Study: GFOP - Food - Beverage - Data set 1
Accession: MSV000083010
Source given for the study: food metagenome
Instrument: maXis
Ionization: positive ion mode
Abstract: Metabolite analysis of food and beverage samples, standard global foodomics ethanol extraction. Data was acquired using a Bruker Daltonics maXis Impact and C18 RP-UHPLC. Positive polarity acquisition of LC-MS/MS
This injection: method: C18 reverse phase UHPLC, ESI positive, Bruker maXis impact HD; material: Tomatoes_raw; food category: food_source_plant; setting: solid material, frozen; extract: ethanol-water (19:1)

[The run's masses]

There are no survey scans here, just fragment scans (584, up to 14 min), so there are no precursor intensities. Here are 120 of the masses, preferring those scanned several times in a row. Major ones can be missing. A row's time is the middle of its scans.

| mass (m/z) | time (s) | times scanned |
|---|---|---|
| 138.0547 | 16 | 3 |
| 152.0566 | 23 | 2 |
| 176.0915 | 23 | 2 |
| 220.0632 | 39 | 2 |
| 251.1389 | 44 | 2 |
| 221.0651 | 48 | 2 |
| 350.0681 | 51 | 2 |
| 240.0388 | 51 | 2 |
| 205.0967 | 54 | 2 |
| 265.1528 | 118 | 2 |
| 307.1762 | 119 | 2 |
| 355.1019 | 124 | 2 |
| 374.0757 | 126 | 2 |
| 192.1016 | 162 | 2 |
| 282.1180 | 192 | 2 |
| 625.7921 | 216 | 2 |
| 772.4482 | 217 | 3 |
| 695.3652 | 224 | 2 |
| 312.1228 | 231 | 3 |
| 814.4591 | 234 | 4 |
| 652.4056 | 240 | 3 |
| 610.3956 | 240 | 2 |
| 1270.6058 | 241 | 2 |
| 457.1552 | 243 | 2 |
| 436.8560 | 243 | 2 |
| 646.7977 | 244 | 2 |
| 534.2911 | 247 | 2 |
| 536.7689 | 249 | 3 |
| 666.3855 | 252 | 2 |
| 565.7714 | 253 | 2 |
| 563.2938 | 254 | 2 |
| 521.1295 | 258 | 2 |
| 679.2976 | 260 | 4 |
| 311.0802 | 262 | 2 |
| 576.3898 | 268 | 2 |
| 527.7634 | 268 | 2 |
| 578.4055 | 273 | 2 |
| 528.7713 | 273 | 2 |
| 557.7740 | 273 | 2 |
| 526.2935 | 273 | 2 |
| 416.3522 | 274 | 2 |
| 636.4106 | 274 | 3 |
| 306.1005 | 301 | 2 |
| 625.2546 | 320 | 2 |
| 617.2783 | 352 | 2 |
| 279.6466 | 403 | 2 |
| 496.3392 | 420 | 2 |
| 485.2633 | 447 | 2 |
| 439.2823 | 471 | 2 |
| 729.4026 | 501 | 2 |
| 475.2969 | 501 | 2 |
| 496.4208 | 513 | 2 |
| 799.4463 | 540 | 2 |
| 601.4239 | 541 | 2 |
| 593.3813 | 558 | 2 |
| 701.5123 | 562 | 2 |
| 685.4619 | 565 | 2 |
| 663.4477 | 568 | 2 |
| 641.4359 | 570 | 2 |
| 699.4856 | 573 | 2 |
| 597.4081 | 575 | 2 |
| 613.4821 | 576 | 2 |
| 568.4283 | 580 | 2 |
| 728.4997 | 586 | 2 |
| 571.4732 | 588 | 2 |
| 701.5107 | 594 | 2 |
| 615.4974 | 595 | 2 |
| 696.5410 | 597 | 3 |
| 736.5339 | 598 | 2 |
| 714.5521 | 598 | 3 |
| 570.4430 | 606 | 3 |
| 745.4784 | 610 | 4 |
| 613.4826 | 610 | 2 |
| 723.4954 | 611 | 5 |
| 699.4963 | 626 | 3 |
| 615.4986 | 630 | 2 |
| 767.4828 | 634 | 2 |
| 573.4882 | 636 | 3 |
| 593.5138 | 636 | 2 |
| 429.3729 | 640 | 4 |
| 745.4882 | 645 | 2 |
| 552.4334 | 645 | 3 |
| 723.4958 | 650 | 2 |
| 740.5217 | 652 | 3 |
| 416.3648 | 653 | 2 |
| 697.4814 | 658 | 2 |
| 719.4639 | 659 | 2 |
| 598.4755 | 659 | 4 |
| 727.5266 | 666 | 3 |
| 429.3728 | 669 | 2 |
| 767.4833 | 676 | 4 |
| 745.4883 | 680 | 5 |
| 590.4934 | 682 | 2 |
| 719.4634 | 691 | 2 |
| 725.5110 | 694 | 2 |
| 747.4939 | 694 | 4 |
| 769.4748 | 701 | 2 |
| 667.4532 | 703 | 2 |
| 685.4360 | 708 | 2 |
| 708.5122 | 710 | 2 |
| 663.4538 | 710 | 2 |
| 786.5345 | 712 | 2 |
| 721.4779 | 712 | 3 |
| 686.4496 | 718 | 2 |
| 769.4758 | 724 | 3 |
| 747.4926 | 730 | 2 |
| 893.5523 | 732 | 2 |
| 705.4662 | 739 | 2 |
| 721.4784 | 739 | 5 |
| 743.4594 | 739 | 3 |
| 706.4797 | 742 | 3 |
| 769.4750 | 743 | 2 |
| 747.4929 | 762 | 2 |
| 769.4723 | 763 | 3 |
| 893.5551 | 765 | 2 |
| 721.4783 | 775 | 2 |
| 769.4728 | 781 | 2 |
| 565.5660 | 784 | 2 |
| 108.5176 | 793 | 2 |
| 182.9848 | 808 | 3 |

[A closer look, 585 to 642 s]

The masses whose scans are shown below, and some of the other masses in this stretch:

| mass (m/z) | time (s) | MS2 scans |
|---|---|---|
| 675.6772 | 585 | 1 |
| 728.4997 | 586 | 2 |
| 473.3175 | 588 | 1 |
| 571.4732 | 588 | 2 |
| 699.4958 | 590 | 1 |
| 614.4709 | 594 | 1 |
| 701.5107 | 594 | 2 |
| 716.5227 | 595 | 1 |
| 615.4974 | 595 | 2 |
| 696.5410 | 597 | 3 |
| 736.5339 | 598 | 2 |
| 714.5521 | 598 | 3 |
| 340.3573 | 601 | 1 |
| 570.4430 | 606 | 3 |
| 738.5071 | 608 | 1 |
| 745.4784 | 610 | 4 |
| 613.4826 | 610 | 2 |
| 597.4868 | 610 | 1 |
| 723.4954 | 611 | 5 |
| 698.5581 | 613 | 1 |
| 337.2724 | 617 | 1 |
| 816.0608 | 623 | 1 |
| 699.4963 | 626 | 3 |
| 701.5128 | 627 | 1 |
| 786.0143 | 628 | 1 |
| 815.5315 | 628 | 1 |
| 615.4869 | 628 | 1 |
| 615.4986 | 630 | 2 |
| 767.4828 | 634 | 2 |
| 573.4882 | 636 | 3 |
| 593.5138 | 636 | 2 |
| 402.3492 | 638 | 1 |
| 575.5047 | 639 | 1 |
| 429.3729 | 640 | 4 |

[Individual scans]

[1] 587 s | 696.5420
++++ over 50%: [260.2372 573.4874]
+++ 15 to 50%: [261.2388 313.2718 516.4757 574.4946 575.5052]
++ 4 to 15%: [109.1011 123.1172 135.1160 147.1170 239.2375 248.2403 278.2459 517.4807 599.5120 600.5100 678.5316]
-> Best ion formula, uncertain: C40H74NO8+. Estimated probability 0.89.
Peak assignments:
  678.5316: C40H72NO7+ (loss of H2O)
  575.5052: C37H67O4+ (loss of C3H7NO4)
  574.4946: C37H66O4+•
  573.4874: C37H65O4+ (loss of C3H9NO4)
  517.4807: C31H65O5+ (loss of C9H9NO3)
  516.4757: C34H62NO2+ (loss of C6H12O6)
  313.2718: C19H37O3+
  260.2372: C18H30N+
  239.2375: C16H31O+
  147.1170: C11H15+
  135.1160: C10H15+
  123.1172: C9H15+
  109.1011: C8H13+

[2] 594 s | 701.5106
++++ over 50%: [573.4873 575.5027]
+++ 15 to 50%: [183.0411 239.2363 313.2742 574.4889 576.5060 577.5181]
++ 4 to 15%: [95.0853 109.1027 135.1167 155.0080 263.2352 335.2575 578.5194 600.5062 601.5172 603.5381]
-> Tentatively 1-palmitoyl-2-linoleoyl-glycero-3-phosphoethanol, CCCCCC=CCC=CCCCCCCCC(=O)OC(COC(=O)CCCCCCCCCCCCCCC)COP(=O)(O)OCC or a related isomer (C39H73O8P, [M+H]+). Estimated probability 0.54.
Peak assignments:
  601.5172: C39H69O4+
  577.5181: C37H69O4+ (loss of C2H5O4P)
  575.5027: C37H67O4+ (loss of C2H7O4P)
  573.4873: C37H65O4+
  335.2575: C21H35O3+
  313.2742: C19H37O3+
  263.2352: C18H31O+
  239.2363: C16H31O+
  183.0411: C5H12O5P+
  135.1167: C10H15+
  95.0853: C7H11+

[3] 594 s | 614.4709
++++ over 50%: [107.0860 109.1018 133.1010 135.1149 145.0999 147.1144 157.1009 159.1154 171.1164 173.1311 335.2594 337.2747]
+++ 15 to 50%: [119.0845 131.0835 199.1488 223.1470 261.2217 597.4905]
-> Best ion formula, uncertain: C45H60N+.

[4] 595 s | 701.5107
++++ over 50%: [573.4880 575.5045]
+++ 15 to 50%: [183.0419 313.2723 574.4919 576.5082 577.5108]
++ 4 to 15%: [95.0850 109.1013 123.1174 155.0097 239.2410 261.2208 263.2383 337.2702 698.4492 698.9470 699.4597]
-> Tentatively 1-palmitoyl-2-linoleoyl-glycero-3-phosphoethanol, CCCCCC=CCC=CCCCCCCCC(=O)OC(COC(=O)CCCCCCCCCCCCCCC)COP(=O)(O)OCC or a related isomer (C39H73O8P, [M+H]+). Estimated probability 0.53. Class: Glycerophospholipids.
Peak assignments:
  575.5045: C37H67O4+ (loss of C2H7O4P)
  573.4880: C37H65O4+
  313.2723: C19H37O3+
  261.2208: C18H29O+
  183.0419: C5H12O5P+
  155.0097: C3H8O5P+
  123.1174: C9H15+
  109.1013: C8H13+
  95.0850: C7H11+

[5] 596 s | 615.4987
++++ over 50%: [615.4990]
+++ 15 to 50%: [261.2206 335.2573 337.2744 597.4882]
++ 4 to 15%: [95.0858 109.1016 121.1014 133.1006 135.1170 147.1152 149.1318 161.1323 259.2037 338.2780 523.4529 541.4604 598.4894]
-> Best ion formula, uncertain: C39H67O5+.
Peak assignments:
  615.4990: precursor
  597.4882: C39H65O4+ (loss of H2O)
  541.4604: C36H61O3+ (loss of C3H6O2)
  523.4529: C36H59O2+ (loss of C3H8O3)
  337.2744: C21H37O3+
  335.2573: C21H35O3+
  261.2206: C18H29O+
  161.1323: C12H17+
  149.1318: C11H17+
  135.1170: C10H15+
  133.1006: C10H13+
  121.1014: C9H13+
  109.1016: C8H13+
  95.0858: C7H11+

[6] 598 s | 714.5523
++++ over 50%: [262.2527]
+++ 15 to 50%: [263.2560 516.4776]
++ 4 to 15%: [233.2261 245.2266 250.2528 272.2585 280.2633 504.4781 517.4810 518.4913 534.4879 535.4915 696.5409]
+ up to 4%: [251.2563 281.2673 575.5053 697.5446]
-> Tentatively the lipid HexCer 34:2;O3 (C40H75NO9, [M+H]+). Estimated probability 0.53.
Peak assignments:
  696.5409: C40H74NO8+ (loss of H2O)
  534.4879: C34H64NO3+ (loss of C6H12O6)
  518.4913: C34H64NO2+ (loss of C6H12O7)
  516.4776: C34H62NO2+ (loss of C6H14O7)
  504.4781: C33H62NO2+
  280.2633: C18H34NO+
  272.2585: C16H34NO2+
  262.2527: C18H32N+
  250.2528: C17H32N+
  245.2266: C18H29+
  233.2261: C17H29+

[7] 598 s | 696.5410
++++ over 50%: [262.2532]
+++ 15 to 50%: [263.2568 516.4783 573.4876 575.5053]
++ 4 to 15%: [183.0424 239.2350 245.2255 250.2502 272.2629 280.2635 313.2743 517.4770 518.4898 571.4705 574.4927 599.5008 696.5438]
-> Elutes with scan 6, and together they fit one molecule, C40H75NO9, as [M+H]+ there and [M+H-H2O]+ here. The ion is then C40H74NO8+.
Peak assignments:
  696.5438: precursor
  599.5008: C39H67O4+
  575.5053: C37H67O4+ (loss of C3H7NO4)
  573.4876: C37H65O4+ (loss of C3H9NO4)
  571.4705: C37H63O4+
  518.4898: C34H64NO2+ (loss of C6H10O6)
  517.4770: C38H61+
  516.4783: C34H62NO2+ (loss of C6H12O6)
  313.2743: C19H37O3+
  280.2635: C18H34NO+
  262.2532: C18H32N+
  245.2255: C18H29+

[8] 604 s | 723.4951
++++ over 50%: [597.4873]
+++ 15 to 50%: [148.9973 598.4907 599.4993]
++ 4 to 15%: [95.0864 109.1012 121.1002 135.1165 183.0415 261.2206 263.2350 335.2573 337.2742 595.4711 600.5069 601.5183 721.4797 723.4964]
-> Tentatively CCCCCC=CCC=CCCCCCCCC(=O)OCC(COP(=O)(O)OCC)OC(=O)CCCCCCCCCCCCCCC or a related isomer (C39H73O8P, [M+Na]+). Estimated probability 0.52. Class: Glycerophospholipids. This ion alone may not settle the call.
Peak assignments:
  723.4964: precursor
  601.5183: C37H70NaO4+ (loss of C2H3O4P)
  599.4993: C37H68NaO4+ (loss of C2H5O4P)
  337.2742: C21H37O3+
  335.2573: C21H35O3+
  263.2350: C16H32NaO+
  261.2206: C18H29O+
  148.9973: C2H7NaO4P+
  135.1165: C10H15+
  121.1002: C9H13+
  109.1012: C8H13+
  95.0864: C7H11+

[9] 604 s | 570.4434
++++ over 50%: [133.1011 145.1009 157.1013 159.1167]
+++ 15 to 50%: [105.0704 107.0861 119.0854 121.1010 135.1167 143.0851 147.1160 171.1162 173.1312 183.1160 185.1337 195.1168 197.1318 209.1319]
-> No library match. No confident formula. Fragments with one fitting formula: 171.1162 C13H15+, 159.1167 C12H15+, 157.1013 C12H13+, 147.1160 C11H15+, 145.1009 C11H13+, 143.0851 C11H11+, 135.1167 C10H15+, 133.1011 C10H13+, 121.1010 C9H13+, 119.0854 C9H11+, 107.0861 C8H11+, 105.0704 C8H9+.

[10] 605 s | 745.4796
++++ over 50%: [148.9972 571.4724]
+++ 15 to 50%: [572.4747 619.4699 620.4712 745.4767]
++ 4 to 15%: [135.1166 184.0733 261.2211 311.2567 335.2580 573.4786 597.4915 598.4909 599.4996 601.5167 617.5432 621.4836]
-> Appears at about the same time as scan 8, and together they fit one molecule, C39H73O8P, as [M+Na]+ there and [M+2Na-H]+ here. From this scan alone: Best ion formula, uncertain: C41H71NaO8P+. Estimated probability 0.68.
Peak assignments:
  745.4767: precursor
  621.4836: C39H66NaO4+ (loss of C2H5O4P)
  571.4724: C37H63O4+ (loss of C4H8NaO4P)
  335.2580: C21H35O3+
  261.2211: C18H29O+
  148.9972: C2H7NaO4P+
  135.1166: C10H15+
Structure candidates for C41H71O8P [M+Na]+, most likely first:
  CCC=CCC=CCC=CCCCCCCCC(=O)OC(COC(=O)CCCCCCCC=CCC=CCCCCC)COP(=O)(O)OCC, p=0.46
  other, p=0.54

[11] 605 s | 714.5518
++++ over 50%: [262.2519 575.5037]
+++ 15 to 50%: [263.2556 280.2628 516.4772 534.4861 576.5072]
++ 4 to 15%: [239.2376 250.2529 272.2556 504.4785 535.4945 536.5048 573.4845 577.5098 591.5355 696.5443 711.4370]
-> Tentatively the lipid HexCer 34:2;O3 (C40H75NO9, [M+H]+). Estimated probability 0.52.
Peak assignments:
  591.5355: C38H71O4+ (loss of C2H5NO5)
  575.5037: C37H67O4+ (loss of C3H9NO5)
  573.4845: C37H65O4+
  536.5048: C34H66NO3+ (loss of C6H10O6)
  534.4861: C34H64NO3+ (loss of C6H12O6)
  516.4772: C34H62NO2+ (loss of C6H14O7)
  504.4785: C33H62NO2+
  280.2628: C18H34NO+
  262.2519: C18H32N+
  250.2529: C17H32N+
  239.2376: C16H31O+

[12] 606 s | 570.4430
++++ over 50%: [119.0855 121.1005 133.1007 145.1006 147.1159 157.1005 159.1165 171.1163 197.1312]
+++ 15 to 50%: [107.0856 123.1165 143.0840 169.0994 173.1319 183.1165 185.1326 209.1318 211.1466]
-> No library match. No confident formula. Fragments with one fitting formula: 173.1319 C13H17+, 171.1163 C13H15+, 159.1165 C12H15+, 157.1005 C12H13+, 147.1159 C11H15+, 145.1006 C11H13+, 133.1007 C10H13+, 123.1165 C9H15+, 121.1005 C9H13+, 119.0855 C9H11+, 107.0856 C8H11+.

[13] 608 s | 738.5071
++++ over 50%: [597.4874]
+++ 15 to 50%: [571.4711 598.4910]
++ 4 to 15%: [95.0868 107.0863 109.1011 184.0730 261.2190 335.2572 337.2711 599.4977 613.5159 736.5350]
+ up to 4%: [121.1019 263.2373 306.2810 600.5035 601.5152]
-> Ion formula C41H73NO8P+; adduct and structure open. Estimated probability 1.00.
Peak assignments:
  613.5159: C40H69O4+ (loss of CH4NO4P)
  597.4874: C39H65O4+ (loss of C2H8NO4P)
  571.4711: C37H63O4+ (loss of C4H10NO4P)
  335.2572: C21H35O3+
  184.0730: C5H15NO4P+
  109.1011: C8H13+
  107.0863: C8H11+

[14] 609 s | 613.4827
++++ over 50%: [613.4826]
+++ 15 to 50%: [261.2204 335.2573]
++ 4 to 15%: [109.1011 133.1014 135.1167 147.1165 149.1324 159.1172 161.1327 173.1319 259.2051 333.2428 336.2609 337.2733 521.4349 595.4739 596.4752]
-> Ion formula C39H65O5+; adduct and structure open. Estimated probability 1.00.
Peak assignments:
  613.4826: precursor
  595.4739: C39H63O4+ (loss of H2O)
  521.4349: C36H57O2+ (loss of C3H8O3)
  337.2733: C21H37O3+
  335.2573: C21H35O3+
  333.2428: C21H33O3+
  261.2204: C18H29O+
  259.2051: C18H27O+
  173.1319: C13H17+
  161.1327: C12H17+
  159.1172: C12H15+
  149.1324: C11H17+
  147.1165: C11H15+
  135.1167: C10H15+
  133.1014: C10H13+
  109.1011: C8H13+

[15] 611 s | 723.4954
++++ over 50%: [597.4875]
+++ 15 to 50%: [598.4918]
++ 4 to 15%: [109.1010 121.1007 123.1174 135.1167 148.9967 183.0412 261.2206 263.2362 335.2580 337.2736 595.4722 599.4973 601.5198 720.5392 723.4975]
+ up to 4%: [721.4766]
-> C41H72O8P+; most likely C41H71O8P as [M+H]+. No structure assigned. Estimated probability 0.99.
Peak assignments:
  723.4975: precursor
  601.5198: C39H69O4+ (loss of C2H3O4P)
  595.4722: C39H63O4+
  337.2736: C21H37O3+
  335.2580: C21H35O3+
  263.2362: C18H31O+
  261.2206: C18H29O+
  183.0412: C5H12O5P+
  135.1167: C10H15+
  123.1174: C9H15+
  121.1007: C9H13+
  109.1010: C8H13+

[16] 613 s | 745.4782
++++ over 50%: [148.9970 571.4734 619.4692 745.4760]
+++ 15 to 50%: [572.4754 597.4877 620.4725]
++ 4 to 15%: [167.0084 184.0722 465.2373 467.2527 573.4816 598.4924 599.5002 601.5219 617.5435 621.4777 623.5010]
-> Elutes with scan 8, and the two masses fit one molecule, C39H73O8P, as [M+Na]+ there and [M+2Na-H]+ here. Without that clue: Best ion formula, uncertain: C41H71NaO8P+. Estimated probability 0.68.
Peak assignments:
  745.4760: precursor
  623.5010: C39H68NaO4+ (loss of C2H3O4P)
  597.4877: C39H65O4+ (loss of C2H6NaO4P)
  571.4734: C37H63O4+ (loss of C4H8NaO4P)
  167.0084: C2H9NaO5P+
  148.9970: C2H7NaO4P+
Structure candidates for C41H71O8P [M+Na]+, most likely first:
  CCC=CCC=CCC=CCCCCCCCC(=O)OC(COC(=O)CCCCCCCC=CCC=CCCCCC)COP(=O)(O)OCC, p=0.46
  other, p=0.54

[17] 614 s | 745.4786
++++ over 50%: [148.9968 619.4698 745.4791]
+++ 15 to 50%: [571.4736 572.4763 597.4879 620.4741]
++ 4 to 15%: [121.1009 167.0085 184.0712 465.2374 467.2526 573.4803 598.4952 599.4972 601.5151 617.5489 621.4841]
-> Comes out with scan 8, and together they fit one molecule, C39H73O8P, as [M+Na]+ there and [M+2Na-H]+ here. Without that clue: Best ion formula, uncertain: C41H71NaO8P+. Estimated probability 0.68.
Peak assignments:
  745.4791: precursor
  621.4841: C39H66NaO4+ (loss of C2H5O4P)
  597.4879: C39H65O4+ (loss of C2H6NaO4P)
  571.4736: C37H63O4+ (loss of C4H8NaO4P)
  167.0085: C2H9NaO5P+
  148.9968: C2H7NaO4P+
  121.1009: C9H13+
Structure candidates for C41H71O8P [M+Na]+, most likely first:
  CCC=CCC=CCC=CCCCCCCCC(=O)OC(COC(=O)CCCCCCCC=CCC=CCCCCC)COP(=O)(O)OCC, p=0.46
  other, p=0.54

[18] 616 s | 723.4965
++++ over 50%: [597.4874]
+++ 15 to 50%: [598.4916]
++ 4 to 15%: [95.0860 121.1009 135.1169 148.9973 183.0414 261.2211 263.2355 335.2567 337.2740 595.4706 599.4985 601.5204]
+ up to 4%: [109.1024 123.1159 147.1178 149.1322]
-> C41H72O8P+; most likely C41H71O8P as [M+H]+. No structure assigned. Estimated probability 0.99.
Peak assignments:
  601.5204: C39H69O4+ (loss of C2H3O4P)
  337.2740: C21H37O3+
  335.2567: C21H35O3+
  263.2355: C18H31O+
  261.2211: C18H29O+
  183.0414: C5H12O5P+
  135.1169: C10H15+
  121.1009: C9H13+
  95.0860: C7H11+

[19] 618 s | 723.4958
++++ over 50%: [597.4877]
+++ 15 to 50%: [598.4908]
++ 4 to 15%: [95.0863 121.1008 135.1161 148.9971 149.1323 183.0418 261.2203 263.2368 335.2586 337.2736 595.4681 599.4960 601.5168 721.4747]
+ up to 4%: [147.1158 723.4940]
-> C41H72O8P+; most likely C41H71O8P as [M+H]+. No structure assigned. Estimated probability 0.99.
Peak assignments:
  723.4940: precursor
  601.5168: C39H69O4+ (loss of C2H3O4P)
  597.4877: C39H65O4+ (loss of C2H7O4P)
  337.2736: C21H37O3+
  335.2586: C21H35O3+
  263.2368: C18H31O+
  261.2203: C18H29O+
  183.0418: C5H12O5P+
  149.1323: C11H17+
  135.1161: C10H15+
  121.1008: C9H13+
  95.0863: C7H11+

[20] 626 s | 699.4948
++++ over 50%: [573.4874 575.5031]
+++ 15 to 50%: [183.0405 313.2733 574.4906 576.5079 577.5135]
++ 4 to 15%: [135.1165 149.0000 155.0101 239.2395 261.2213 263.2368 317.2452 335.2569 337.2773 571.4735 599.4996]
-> [M+H]+ of C39H71O8P: CCC=CCC=CCC=CCCCCCCCC(=O)OC(COC(=O)CCCCCCCCCCCCCCC)COP(=O)(O)OCC, or an isomer much like it. Estimated probability 0.91.
Peak assignments:
  599.4996: C39H67O4+
  575.5031: C37H67O4+ (loss of C2H5O4P)
  573.4874: C37H65O4+ (loss of C2H7O4P)
  571.4735: C37H63O4+
  335.2569: C21H35O3+
  313.2733: C19H37O3+
  263.2368: C18H31O+
  261.2213: C18H29O+
  183.0405: C5H12O5P+
  155.0101: C3H8O5P+
  149.0000: C4H6O4P+
  135.1165: C10H15+
Structure candidates for C39H71O8P [M+H]+, most likely first:
  CCC=CCC=CCC=CCCCCCCCC(=O)OC(COC(=O)CCCCCCCCCCCCCCC)COP(=O)(O)OCC, p=0.40
  other, p=0.60

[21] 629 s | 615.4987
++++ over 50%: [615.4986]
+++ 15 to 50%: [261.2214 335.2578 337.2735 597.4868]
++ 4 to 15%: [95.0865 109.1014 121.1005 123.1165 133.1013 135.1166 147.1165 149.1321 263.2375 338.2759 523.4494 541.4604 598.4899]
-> Ion formula C39H67O5+; adduct and structure open. Estimated probability 1.00.
Peak assignments:
  615.4986: precursor
  597.4868: C39H65O4+ (loss of H2O)
  541.4604: C36H61O3+ (loss of C3H6O2)
  523.4494: C36H59O2+ (loss of C3H8O3)
  337.2735: C21H37O3+
  335.2578: C21H35O3+
  263.2375: C18H31O+
  261.2214: C18H29O+
  149.1321: C11H17+
  147.1165: C11H15+
  135.1166: C10H15+
  133.1013: C10H13+
  123.1165: C9H15+
  121.1005: C9H13+
  109.1014: C8H13+

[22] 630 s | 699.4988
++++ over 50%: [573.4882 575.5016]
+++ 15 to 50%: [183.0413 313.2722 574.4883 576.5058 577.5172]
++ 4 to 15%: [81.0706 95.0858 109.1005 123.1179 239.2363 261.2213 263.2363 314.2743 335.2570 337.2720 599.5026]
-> Tentatively CCC=CCC=CCC=CCCCCCCCC(=O)OC(COC(=O)CCCCCCCCCCCCCCC)COP(=O)(O)OCC or a related isomer (C39H71O8P, [M+H]+). Estimated probability 0.60. Class: Glycerophospholipids. A better scan would help confirm this.
Peak assignments:
  599.5026: C39H67O4+
  577.5172: C37H69O4+ (loss of C2H3O4P)
  575.5016: C37H67O4+ (loss of C2H5O4P)
  573.4882: C37H65O4+ (loss of C2H7O4P)
  337.2720: C21H37O3+
  335.2570: C21H35O3+
  313.2722: C19H37O3+
  263.2363: C18H31O+
  261.2213: C18H29O+
  239.2363: C16H31O+
  183.0413: C5H12O5P+
  109.1005: C8H13+
  95.0858: C7H11+
  81.0706: C6H9+

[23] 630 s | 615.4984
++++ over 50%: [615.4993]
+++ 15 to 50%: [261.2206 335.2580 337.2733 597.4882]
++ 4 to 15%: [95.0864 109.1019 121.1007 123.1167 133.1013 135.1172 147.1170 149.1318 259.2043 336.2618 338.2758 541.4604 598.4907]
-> Ion formula C39H67O5+; adduct and structure open. Estimated probability 1.00.
Peak assignments:
  615.4993: precursor
  597.4882: C39H65O4+ (loss of H2O)
  541.4604: C36H61O3+ (loss of C3H6O2)
  337.2733: C21H37O3+
  335.2580: C21H35O3+
  261.2206: C18H29O+
  259.2043: C18H27O+
  149.1318: C11H17+
  147.1170: C11H15+
  135.1172: C10H15+
  133.1013: C10H13+
  123.1167: C9H15+
  121.1007: C9H13+
  109.1019: C8H13+

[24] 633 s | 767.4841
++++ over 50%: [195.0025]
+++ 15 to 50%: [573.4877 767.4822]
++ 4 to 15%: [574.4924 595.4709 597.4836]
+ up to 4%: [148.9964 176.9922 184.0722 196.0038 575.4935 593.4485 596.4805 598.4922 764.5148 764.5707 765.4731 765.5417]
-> C40H73NaO10P+; most likely C40H73O10P as [M+Na]+. No structure assigned. Estimated probability 0.95. Class: Glycerophospholipids.
Peak assignments:
  767.4822: precursor
  573.4877: C37H65O4+ (loss of C3H8NaO6P)
  195.0025: C3H9NaO6P+

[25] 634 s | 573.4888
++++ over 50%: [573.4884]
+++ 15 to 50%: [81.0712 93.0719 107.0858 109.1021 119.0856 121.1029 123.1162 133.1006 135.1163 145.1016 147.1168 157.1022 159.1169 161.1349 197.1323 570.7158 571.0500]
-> Best ion formula, uncertain: C37H65O4+. A better scan would help confirm this.

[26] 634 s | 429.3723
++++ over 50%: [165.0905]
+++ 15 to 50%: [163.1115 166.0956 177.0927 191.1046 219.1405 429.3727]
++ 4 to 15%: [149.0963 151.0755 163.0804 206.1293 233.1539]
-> Ion formula C29H49O2+; adduct and structure open. Estimated probability 0.98.
Peak assignments:
  429.3727: precursor
  233.1539: C15H21O2+ (loss of C14H28)
  165.0905: C10H13O2+
  163.1115: C11H15O+
  151.0755: C9H11O2+
  149.0963: C10H13O+
Structure candidates for C29H48O2 [M+H]+, most likely first:
  Cc1c(C)c2c(c(C)c1O)CCC(C)(C=CCC(C)CCCC(C)CCCC(C)C)O2, p=0.26
  other, p=0.74

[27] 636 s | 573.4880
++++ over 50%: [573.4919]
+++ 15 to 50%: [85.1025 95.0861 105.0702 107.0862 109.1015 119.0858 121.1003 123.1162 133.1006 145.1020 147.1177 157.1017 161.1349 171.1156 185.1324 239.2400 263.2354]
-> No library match. No confident formula. Fragments with one fitting formula: 157.1017 C12H13+, 133.1006 C10H13+, 123.1162 C9H15+, 121.1003 C9H13+, 119.0858 C9H11+, 109.1015 C8H13+, 107.0862 C8H11+, 105.0702 C8H9+, 95.0861 C7H11+.

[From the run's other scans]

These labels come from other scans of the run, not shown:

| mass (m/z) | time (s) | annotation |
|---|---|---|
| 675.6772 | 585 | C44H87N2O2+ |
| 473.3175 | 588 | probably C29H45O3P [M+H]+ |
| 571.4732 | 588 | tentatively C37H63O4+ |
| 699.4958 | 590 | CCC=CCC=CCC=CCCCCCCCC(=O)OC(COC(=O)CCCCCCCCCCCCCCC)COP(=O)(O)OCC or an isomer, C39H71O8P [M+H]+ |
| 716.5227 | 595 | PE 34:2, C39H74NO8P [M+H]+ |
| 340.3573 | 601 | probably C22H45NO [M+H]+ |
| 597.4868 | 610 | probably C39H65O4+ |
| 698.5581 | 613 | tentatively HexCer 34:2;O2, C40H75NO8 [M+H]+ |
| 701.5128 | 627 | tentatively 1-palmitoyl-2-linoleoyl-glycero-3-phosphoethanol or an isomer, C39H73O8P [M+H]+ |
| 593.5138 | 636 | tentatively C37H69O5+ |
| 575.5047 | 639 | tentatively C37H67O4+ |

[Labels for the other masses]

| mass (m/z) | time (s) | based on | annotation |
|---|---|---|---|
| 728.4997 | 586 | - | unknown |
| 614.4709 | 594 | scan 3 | tentatively C45H60N+ |
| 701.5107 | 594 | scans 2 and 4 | tentatively 1-palmitoyl-2-linoleoyl-glycero-3-phosphoethanol or an isomer, C39H73O8P [M+H]+ |
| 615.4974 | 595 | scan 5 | tentatively C39H67O5+ |
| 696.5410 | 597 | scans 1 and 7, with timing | probably [M+H-H2O]+ of the molecule that gives 714.5521 (tentatively HexCer 34:2;O3) |
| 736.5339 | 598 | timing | probably [M+Na]+ of the molecule that gives 714.5521 (tentatively HexCer 34:2;O3) |
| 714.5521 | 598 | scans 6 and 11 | tentatively HexCer 34:2;O3, C40H75NO9 [M+H]+ |
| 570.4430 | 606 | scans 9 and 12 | unknown |
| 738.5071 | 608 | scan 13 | C41H73NO8P+ |
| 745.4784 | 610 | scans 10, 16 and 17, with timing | tentatively C41H71NaO8P+, though it may just be [M+2Na-H]+ of the molecule that gives 723.4954 (C39H73O8P) |
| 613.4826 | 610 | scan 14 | C39H65O5+ |
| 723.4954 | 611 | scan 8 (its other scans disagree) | tentatively CCCCCC=CCC=CCCCCCCCC(=O)OCC(COP(=O)(O)OCC)OC(=O)CCCCCCCCCCCCCCC or an isomer, C39H73O8P [M+Na]+ |
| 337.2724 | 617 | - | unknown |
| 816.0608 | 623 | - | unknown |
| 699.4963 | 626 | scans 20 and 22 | CCC=CCC=CCC=CCCCCCCCC(=O)OC(COC(=O)CCCCCCCCCCCCCCC)COP(=O)(O)OCC or an isomer, C39H71O8P [M+H]+ |
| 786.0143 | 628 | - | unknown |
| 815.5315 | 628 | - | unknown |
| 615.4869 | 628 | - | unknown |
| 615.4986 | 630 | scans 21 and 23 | C39H67O5+ |
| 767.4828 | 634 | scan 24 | probably C40H73O10P [M+Na]+ |
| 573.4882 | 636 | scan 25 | tentatively C37H65O4+ |
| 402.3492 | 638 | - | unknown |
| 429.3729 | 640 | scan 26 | C29H49O2+ |

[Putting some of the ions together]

- At 598 s, 3 masses probably come from one molecule, tentatively HexCer 34:2;O3 (C40H75NO9): 714.5521 [M+H]+, 736.5339 [M+Na]+ and 696.5410 [M+H-H2O]+.